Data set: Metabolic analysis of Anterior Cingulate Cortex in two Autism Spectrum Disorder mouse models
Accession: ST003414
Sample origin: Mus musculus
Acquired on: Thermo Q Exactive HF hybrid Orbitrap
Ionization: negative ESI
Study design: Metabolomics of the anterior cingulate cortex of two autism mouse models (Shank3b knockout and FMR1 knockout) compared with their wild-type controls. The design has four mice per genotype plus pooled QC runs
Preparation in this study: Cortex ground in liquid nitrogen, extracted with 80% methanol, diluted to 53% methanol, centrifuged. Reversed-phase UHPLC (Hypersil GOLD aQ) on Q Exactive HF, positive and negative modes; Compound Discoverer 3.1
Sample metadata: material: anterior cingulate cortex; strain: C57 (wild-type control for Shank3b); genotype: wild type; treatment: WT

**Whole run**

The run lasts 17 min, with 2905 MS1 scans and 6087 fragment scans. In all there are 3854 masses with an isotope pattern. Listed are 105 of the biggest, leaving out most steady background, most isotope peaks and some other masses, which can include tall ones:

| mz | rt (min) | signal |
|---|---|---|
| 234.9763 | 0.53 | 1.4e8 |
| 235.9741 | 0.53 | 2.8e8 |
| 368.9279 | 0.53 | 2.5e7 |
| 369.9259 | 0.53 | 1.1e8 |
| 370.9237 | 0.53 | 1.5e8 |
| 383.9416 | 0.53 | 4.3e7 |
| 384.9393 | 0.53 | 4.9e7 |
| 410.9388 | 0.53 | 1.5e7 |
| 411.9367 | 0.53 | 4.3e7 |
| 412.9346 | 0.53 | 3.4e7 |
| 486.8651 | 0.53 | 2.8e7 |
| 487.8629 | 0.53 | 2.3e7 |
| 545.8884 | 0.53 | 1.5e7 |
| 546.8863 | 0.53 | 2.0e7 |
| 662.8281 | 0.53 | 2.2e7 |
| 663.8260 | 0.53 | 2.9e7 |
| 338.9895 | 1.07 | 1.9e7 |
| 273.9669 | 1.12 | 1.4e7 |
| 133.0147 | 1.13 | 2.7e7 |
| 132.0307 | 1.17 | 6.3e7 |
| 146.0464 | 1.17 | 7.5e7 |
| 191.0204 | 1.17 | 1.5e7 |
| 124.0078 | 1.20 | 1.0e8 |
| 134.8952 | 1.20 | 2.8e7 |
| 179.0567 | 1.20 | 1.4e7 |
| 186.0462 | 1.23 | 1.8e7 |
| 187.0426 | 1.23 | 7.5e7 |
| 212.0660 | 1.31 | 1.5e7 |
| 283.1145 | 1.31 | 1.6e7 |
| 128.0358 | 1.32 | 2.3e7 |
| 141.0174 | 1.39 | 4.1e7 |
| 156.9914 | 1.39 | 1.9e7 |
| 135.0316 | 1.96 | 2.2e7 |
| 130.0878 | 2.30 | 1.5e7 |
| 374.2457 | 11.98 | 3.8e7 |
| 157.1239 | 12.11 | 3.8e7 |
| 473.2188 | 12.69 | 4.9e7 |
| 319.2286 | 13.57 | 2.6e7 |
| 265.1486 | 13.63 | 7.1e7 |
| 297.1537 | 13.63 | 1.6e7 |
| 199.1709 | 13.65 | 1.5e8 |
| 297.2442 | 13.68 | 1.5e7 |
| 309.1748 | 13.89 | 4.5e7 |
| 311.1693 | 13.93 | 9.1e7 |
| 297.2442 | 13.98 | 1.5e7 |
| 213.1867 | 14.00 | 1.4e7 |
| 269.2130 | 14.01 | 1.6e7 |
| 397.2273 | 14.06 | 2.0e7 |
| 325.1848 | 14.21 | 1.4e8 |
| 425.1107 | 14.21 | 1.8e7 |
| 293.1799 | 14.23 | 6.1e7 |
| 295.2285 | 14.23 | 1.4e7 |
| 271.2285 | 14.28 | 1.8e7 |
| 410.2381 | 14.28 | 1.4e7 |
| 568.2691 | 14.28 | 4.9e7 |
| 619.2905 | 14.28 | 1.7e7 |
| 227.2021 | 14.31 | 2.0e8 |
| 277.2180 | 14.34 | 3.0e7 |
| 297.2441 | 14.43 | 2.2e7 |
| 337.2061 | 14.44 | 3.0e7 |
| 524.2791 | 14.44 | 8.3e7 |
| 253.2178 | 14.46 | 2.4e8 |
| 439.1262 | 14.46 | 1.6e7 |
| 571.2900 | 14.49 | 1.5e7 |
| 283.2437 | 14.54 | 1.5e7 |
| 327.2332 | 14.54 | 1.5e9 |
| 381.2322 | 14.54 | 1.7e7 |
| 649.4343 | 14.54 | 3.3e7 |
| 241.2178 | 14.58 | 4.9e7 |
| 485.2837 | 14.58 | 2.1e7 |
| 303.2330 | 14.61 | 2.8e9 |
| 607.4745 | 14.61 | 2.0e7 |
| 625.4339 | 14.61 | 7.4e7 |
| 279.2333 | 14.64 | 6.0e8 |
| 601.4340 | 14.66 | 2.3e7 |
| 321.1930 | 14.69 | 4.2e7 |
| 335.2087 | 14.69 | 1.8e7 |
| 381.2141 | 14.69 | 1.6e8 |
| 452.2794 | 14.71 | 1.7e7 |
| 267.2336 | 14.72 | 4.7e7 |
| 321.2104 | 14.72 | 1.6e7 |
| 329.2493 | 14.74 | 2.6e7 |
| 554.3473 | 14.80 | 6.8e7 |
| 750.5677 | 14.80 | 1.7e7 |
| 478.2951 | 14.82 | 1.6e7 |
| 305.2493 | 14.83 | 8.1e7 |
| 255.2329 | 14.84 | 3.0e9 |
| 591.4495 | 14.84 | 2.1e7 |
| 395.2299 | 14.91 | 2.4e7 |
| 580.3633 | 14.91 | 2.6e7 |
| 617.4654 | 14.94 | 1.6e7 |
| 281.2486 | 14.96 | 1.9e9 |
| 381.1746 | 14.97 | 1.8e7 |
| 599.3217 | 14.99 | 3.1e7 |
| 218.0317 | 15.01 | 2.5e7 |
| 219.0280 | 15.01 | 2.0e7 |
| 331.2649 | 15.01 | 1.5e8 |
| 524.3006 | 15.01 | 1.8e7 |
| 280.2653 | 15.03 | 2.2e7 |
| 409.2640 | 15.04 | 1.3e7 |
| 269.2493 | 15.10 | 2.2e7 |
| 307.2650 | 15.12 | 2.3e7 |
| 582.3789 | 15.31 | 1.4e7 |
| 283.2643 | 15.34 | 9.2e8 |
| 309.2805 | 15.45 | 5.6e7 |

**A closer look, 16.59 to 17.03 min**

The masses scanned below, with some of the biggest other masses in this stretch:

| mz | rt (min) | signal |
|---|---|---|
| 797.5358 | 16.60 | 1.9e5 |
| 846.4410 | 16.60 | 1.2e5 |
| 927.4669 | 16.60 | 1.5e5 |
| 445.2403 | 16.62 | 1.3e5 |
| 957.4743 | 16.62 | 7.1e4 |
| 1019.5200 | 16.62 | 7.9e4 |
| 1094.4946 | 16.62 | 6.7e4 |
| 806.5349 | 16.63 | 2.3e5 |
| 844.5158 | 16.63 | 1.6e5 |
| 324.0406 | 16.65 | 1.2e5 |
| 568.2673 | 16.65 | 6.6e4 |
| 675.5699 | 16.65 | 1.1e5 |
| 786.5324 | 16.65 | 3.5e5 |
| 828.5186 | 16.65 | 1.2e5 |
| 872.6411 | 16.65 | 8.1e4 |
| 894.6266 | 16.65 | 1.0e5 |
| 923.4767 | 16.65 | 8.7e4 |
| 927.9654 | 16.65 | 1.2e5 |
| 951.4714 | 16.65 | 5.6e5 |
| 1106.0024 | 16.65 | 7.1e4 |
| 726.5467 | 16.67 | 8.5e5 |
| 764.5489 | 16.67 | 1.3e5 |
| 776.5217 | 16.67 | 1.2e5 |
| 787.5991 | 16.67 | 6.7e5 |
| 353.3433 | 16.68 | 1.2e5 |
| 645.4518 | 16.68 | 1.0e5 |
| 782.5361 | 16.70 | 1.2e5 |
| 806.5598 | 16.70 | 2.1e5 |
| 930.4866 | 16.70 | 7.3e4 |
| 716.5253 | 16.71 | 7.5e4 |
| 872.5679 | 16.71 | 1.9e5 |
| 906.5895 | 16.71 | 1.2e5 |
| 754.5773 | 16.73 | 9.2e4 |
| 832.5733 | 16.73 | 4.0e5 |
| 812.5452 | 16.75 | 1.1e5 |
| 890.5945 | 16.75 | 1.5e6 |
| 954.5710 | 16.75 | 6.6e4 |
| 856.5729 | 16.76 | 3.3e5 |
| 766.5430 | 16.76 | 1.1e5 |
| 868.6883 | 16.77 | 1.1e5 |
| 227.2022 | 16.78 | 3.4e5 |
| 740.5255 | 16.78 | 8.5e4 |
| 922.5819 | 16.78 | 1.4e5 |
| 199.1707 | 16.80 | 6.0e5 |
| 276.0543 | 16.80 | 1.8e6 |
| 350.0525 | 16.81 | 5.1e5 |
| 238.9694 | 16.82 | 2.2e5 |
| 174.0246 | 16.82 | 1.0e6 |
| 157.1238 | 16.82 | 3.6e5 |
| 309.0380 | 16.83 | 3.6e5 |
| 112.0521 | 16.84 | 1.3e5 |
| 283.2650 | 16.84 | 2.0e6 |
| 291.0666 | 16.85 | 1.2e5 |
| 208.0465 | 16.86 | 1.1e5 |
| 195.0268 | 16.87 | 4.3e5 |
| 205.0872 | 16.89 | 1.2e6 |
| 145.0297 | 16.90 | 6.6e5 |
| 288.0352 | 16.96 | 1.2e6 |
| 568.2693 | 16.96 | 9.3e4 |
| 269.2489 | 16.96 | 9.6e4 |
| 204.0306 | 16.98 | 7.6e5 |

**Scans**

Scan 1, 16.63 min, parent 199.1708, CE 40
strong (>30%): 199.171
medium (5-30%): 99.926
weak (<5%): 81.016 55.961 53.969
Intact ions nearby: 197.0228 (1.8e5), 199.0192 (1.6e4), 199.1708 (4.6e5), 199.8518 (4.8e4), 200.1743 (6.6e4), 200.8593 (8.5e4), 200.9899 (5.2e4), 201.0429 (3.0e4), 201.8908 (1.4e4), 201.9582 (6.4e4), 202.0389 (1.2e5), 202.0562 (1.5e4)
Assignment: Tentative composition C12H23O2-.

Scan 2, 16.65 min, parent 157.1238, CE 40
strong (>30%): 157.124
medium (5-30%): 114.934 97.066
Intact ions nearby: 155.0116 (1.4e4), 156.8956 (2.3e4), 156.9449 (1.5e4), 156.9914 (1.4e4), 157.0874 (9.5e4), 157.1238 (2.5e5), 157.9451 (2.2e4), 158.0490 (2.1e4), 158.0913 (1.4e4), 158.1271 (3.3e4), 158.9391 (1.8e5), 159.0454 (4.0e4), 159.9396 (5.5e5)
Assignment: Ion C9H17O2-, likely [M-H]- of C9H18O2; structure open.

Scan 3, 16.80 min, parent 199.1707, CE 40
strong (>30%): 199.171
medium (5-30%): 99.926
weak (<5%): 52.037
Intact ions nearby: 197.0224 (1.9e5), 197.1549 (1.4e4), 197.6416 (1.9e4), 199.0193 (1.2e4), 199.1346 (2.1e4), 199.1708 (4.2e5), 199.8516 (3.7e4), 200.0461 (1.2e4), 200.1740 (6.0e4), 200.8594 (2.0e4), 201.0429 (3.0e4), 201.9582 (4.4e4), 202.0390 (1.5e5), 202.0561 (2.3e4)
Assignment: Tentative composition C12H23O2-. A better scan would help confirm this.

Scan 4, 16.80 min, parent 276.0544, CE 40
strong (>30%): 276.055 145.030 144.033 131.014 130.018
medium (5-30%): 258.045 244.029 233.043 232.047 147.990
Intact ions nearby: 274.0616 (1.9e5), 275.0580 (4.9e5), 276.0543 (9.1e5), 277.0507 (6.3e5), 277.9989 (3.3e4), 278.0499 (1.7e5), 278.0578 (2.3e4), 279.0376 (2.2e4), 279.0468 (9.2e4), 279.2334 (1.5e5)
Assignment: Unassigned.

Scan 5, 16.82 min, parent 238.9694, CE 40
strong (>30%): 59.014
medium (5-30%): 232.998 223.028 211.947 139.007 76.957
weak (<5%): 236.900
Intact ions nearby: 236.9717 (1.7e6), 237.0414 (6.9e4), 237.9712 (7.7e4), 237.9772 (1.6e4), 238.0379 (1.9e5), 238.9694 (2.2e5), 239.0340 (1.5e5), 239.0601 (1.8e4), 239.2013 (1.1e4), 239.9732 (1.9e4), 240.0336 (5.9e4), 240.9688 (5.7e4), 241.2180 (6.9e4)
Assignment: Tentative composition C6H7O6S2-. A better scan would help confirm this. Confidence 0.79.
Possible structures for C6H8O6S2 [M-H]- (probability):
- Sulfanegen, O=C(O)C1(O)CSC(O)(C(=O)O)CS1 (28%)
- 5-formyloxy-2,5-dihydroxy-1,4-dithiane-2-carboxylic acid, O=COC1(O)CSC(O)(C(=O)O)CS1 (9%)
- other (63%)
Annotated peaks:
- 59.014 = C2H3O2-
- 139.007 = C3H7O4S-

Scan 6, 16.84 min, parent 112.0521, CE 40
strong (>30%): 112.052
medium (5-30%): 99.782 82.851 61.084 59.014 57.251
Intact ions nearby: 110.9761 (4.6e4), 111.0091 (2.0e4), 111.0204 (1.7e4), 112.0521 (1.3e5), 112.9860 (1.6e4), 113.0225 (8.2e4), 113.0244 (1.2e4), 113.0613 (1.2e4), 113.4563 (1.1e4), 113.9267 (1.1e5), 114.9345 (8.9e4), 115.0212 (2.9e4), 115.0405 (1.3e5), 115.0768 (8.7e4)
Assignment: Tentative composition C4H6N3O-. A better scan would help confirm this.

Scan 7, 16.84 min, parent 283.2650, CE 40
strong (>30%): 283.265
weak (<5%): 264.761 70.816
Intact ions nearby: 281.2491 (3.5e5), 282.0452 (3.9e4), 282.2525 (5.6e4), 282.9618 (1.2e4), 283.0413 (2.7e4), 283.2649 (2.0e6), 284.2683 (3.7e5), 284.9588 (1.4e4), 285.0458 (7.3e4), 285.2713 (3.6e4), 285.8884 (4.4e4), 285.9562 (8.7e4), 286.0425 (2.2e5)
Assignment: The ion is C18H35O2-. A better scan would help confirm this.

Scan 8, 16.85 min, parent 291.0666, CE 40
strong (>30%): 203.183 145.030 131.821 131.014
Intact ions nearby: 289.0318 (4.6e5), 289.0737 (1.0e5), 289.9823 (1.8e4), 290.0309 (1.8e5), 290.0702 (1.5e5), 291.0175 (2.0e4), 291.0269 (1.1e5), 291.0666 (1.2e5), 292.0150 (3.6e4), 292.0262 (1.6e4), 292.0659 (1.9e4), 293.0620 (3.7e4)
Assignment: Tentative composition C18H11O4-. A better scan would help confirm this. Confidence 0.84. The spectrum may be mixed.
Annotated peaks:
- 145.030 = C9H5O2-

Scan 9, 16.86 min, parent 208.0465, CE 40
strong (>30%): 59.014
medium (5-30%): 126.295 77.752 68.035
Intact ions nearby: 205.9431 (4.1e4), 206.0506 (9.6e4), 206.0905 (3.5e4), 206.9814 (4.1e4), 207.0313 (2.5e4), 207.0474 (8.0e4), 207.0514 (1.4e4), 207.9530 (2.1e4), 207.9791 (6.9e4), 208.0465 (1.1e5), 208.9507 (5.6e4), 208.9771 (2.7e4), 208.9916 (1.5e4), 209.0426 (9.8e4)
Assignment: Tentative composition C6H10NO7-. A better scan would help confirm this. Confidence 0.78.
Annotated peaks:
- 59.014 = C2H3O2-

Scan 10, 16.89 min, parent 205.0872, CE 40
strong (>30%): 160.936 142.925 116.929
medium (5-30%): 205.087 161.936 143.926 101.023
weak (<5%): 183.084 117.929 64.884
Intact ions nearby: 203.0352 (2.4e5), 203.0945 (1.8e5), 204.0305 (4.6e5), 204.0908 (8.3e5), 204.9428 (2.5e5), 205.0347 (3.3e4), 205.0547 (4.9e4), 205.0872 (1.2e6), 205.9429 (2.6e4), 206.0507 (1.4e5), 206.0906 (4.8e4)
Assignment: Likely inorganic or metal-containing ion. Confidence 0.80.

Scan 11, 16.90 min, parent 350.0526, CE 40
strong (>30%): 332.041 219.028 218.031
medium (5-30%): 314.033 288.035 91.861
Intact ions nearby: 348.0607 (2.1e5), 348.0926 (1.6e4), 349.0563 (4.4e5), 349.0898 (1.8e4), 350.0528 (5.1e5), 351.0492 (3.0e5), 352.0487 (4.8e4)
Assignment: Candidate ion formulas, none certain: C16H11ClF2N3O2-, score 0.14. Losses from the precursor: H2O to 332.041.

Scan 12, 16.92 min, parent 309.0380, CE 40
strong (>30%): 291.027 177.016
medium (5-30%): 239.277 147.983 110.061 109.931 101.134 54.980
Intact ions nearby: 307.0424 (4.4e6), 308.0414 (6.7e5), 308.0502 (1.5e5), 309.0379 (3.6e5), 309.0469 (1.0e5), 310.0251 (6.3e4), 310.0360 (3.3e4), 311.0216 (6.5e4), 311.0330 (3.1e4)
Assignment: Candidate ion formulas, none certain: C12H9N2O8-, score 0.25. Losses from the precursor: H2O to 291.027.

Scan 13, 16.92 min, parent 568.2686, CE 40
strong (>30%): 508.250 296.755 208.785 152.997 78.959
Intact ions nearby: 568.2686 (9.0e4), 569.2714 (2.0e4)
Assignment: The ion is C28H43NO9P-. Confidence 0.96. Likely class: Glycerophospholipids. A better scan would help confirm this.
Annotated peaks:
- 78.959 = O3P-
- 152.997 = C3H6O5P-
- 508.250 = C26H39NO7P-

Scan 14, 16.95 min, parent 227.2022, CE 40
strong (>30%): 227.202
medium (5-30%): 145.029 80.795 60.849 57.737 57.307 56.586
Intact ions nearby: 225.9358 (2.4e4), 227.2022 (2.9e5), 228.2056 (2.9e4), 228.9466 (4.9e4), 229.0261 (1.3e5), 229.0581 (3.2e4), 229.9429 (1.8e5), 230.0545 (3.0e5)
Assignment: Tentative composition C14H27O2-. A better scan would help confirm this.

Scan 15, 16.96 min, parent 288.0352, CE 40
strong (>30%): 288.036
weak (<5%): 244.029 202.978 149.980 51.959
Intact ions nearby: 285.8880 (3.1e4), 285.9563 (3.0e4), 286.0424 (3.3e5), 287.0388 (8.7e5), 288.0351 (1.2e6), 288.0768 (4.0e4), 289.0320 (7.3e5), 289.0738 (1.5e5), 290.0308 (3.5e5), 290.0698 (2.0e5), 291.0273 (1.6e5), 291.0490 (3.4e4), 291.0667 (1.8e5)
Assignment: Likely inorganic or metal-containing ion. Confidence 0.65.

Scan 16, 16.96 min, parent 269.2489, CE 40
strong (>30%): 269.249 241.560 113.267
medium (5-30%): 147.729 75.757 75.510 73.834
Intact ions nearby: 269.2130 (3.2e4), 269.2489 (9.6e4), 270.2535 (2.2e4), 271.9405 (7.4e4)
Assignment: Tentative composition C17H33O2-. A better scan would help confirm this.

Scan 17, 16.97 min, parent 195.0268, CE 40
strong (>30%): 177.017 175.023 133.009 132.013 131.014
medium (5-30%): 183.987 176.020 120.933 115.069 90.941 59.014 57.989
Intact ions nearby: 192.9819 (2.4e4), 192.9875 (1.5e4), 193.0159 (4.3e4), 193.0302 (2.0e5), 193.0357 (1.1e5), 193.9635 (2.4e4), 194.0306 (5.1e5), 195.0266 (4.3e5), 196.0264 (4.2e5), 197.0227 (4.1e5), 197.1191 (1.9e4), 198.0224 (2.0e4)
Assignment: Losses from the precursor: H2O to 177.017, SO3 to 115.069.

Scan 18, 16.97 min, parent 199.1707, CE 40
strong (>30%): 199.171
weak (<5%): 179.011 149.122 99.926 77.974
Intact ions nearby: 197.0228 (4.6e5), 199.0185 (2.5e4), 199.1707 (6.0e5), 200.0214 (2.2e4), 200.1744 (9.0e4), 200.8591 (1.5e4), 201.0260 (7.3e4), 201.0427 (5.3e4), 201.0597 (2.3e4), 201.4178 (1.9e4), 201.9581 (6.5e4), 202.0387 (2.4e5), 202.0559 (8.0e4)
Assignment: Tentative composition C12H23O2-. A better scan would help confirm this.

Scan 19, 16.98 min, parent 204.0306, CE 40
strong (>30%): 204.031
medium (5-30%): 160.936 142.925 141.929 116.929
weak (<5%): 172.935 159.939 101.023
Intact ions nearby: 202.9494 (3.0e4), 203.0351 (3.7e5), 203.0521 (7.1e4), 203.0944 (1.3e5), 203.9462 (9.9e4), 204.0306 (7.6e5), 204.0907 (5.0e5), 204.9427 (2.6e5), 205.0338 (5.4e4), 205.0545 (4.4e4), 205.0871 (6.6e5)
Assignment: Likely inorganic or metal-containing ion. Confidence 0.80.

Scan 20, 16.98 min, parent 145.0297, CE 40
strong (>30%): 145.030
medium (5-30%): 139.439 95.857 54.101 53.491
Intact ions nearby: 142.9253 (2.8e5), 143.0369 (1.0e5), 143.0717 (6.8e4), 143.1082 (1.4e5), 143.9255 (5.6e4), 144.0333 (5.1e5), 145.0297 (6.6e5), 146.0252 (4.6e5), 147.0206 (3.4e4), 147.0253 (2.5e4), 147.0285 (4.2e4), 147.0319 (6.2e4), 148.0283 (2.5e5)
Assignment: Tentative composition C9H5O2-. A better scan would help confirm this.

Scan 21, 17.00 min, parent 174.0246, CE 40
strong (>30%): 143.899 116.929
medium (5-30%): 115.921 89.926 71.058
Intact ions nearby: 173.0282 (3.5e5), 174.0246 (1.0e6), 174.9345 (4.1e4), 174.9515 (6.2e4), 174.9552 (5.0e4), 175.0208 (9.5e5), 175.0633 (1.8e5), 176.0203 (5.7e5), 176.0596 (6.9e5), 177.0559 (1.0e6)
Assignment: Likely inorganic or metal-containing ion. Confidence 0.80.

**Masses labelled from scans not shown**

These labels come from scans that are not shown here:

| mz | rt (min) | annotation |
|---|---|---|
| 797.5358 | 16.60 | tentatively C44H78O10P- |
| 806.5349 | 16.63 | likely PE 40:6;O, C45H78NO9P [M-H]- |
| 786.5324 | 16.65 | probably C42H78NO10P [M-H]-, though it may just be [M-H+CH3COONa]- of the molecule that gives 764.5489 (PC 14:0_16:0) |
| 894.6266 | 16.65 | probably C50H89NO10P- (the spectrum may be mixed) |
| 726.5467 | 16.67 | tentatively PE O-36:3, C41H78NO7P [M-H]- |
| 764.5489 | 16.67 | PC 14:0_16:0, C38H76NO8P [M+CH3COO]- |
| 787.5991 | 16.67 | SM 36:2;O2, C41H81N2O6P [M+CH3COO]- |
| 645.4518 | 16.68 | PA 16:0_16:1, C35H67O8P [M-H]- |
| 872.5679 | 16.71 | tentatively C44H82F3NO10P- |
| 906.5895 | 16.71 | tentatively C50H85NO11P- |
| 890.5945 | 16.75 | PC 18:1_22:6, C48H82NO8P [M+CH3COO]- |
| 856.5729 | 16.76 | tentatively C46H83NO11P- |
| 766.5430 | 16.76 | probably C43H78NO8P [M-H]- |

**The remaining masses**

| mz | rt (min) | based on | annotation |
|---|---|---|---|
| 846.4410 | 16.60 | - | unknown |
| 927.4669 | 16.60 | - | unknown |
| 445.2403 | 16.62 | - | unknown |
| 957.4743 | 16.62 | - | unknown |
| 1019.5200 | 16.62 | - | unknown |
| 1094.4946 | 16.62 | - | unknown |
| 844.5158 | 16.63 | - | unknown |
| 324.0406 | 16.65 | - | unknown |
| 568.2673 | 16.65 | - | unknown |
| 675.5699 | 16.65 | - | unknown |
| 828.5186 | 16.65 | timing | probably [M+Na-2H]- of the molecule that gives 806.5349 (likely PE 40:6;O) |
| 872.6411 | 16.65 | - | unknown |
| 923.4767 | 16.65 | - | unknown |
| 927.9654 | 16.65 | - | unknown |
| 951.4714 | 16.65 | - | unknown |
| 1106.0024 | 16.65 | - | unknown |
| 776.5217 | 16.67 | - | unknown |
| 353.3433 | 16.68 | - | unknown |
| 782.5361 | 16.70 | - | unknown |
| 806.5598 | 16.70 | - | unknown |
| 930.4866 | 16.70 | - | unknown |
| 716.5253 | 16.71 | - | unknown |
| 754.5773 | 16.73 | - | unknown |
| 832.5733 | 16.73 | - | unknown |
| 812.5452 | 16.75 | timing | probably [M+HCOO]- of the molecule that gives 766.5430 (C43H78NO8P) |
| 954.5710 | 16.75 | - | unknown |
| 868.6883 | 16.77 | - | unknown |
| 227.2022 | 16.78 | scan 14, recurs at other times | tentatively C14H27O2- (perhaps background, or a peak's tail) |
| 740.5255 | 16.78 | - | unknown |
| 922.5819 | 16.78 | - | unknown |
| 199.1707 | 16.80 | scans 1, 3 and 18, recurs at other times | tentatively C12H23O2- (perhaps background, or a peak's tail) |
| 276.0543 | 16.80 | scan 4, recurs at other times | unknown (perhaps background, or a peak's tail) |
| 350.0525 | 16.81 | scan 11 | unknown |
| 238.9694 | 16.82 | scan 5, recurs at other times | tentatively C6H7O6S2- (perhaps background, or a peak's tail) |
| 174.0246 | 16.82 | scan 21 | probably an inorganic or metal-containing ion |
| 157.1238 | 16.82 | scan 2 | probably C9H18O2 [M-H]- |
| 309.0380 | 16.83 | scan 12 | unknown |
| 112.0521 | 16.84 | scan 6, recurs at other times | tentatively C4H6N3O- (perhaps background, or a peak's tail) |
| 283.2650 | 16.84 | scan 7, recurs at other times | probably C18H35O2- (perhaps background, or a peak's tail) |
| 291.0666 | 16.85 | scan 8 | tentatively C18H11O4- (the spectrum may be mixed) |
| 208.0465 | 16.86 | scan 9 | tentatively C6H10NO7- |
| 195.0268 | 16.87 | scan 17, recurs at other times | unknown (perhaps background, or a peak's tail) |
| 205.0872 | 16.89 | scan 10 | probably an inorganic or metal-containing ion |
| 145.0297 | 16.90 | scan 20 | tentatively C9H5O2- |
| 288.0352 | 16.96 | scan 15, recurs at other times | probably an inorganic or metal-containing ion (perhaps background, or a peak's tail) |
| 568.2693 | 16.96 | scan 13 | probably C28H43NO9P- |
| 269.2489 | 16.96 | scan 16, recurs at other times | tentatively C17H33O2- (perhaps background, or a peak's tail) |
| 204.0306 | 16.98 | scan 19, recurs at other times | probably an inorganic or metal-containing ion (perhaps background, or a peak's tail) |

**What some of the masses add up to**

- At 16.63 min, 2 masses probably come from one molecule, likely PE 40:6;O (C45H78NO9P): 806.5349 [M-H]- and 828.5186 [M+Na-2H]-.
- At 16.76 min, 2 masses probably come from one molecule, C43H78NO8P: 766.5430 [M-H]- and 812.5452 [M+HCOO]-.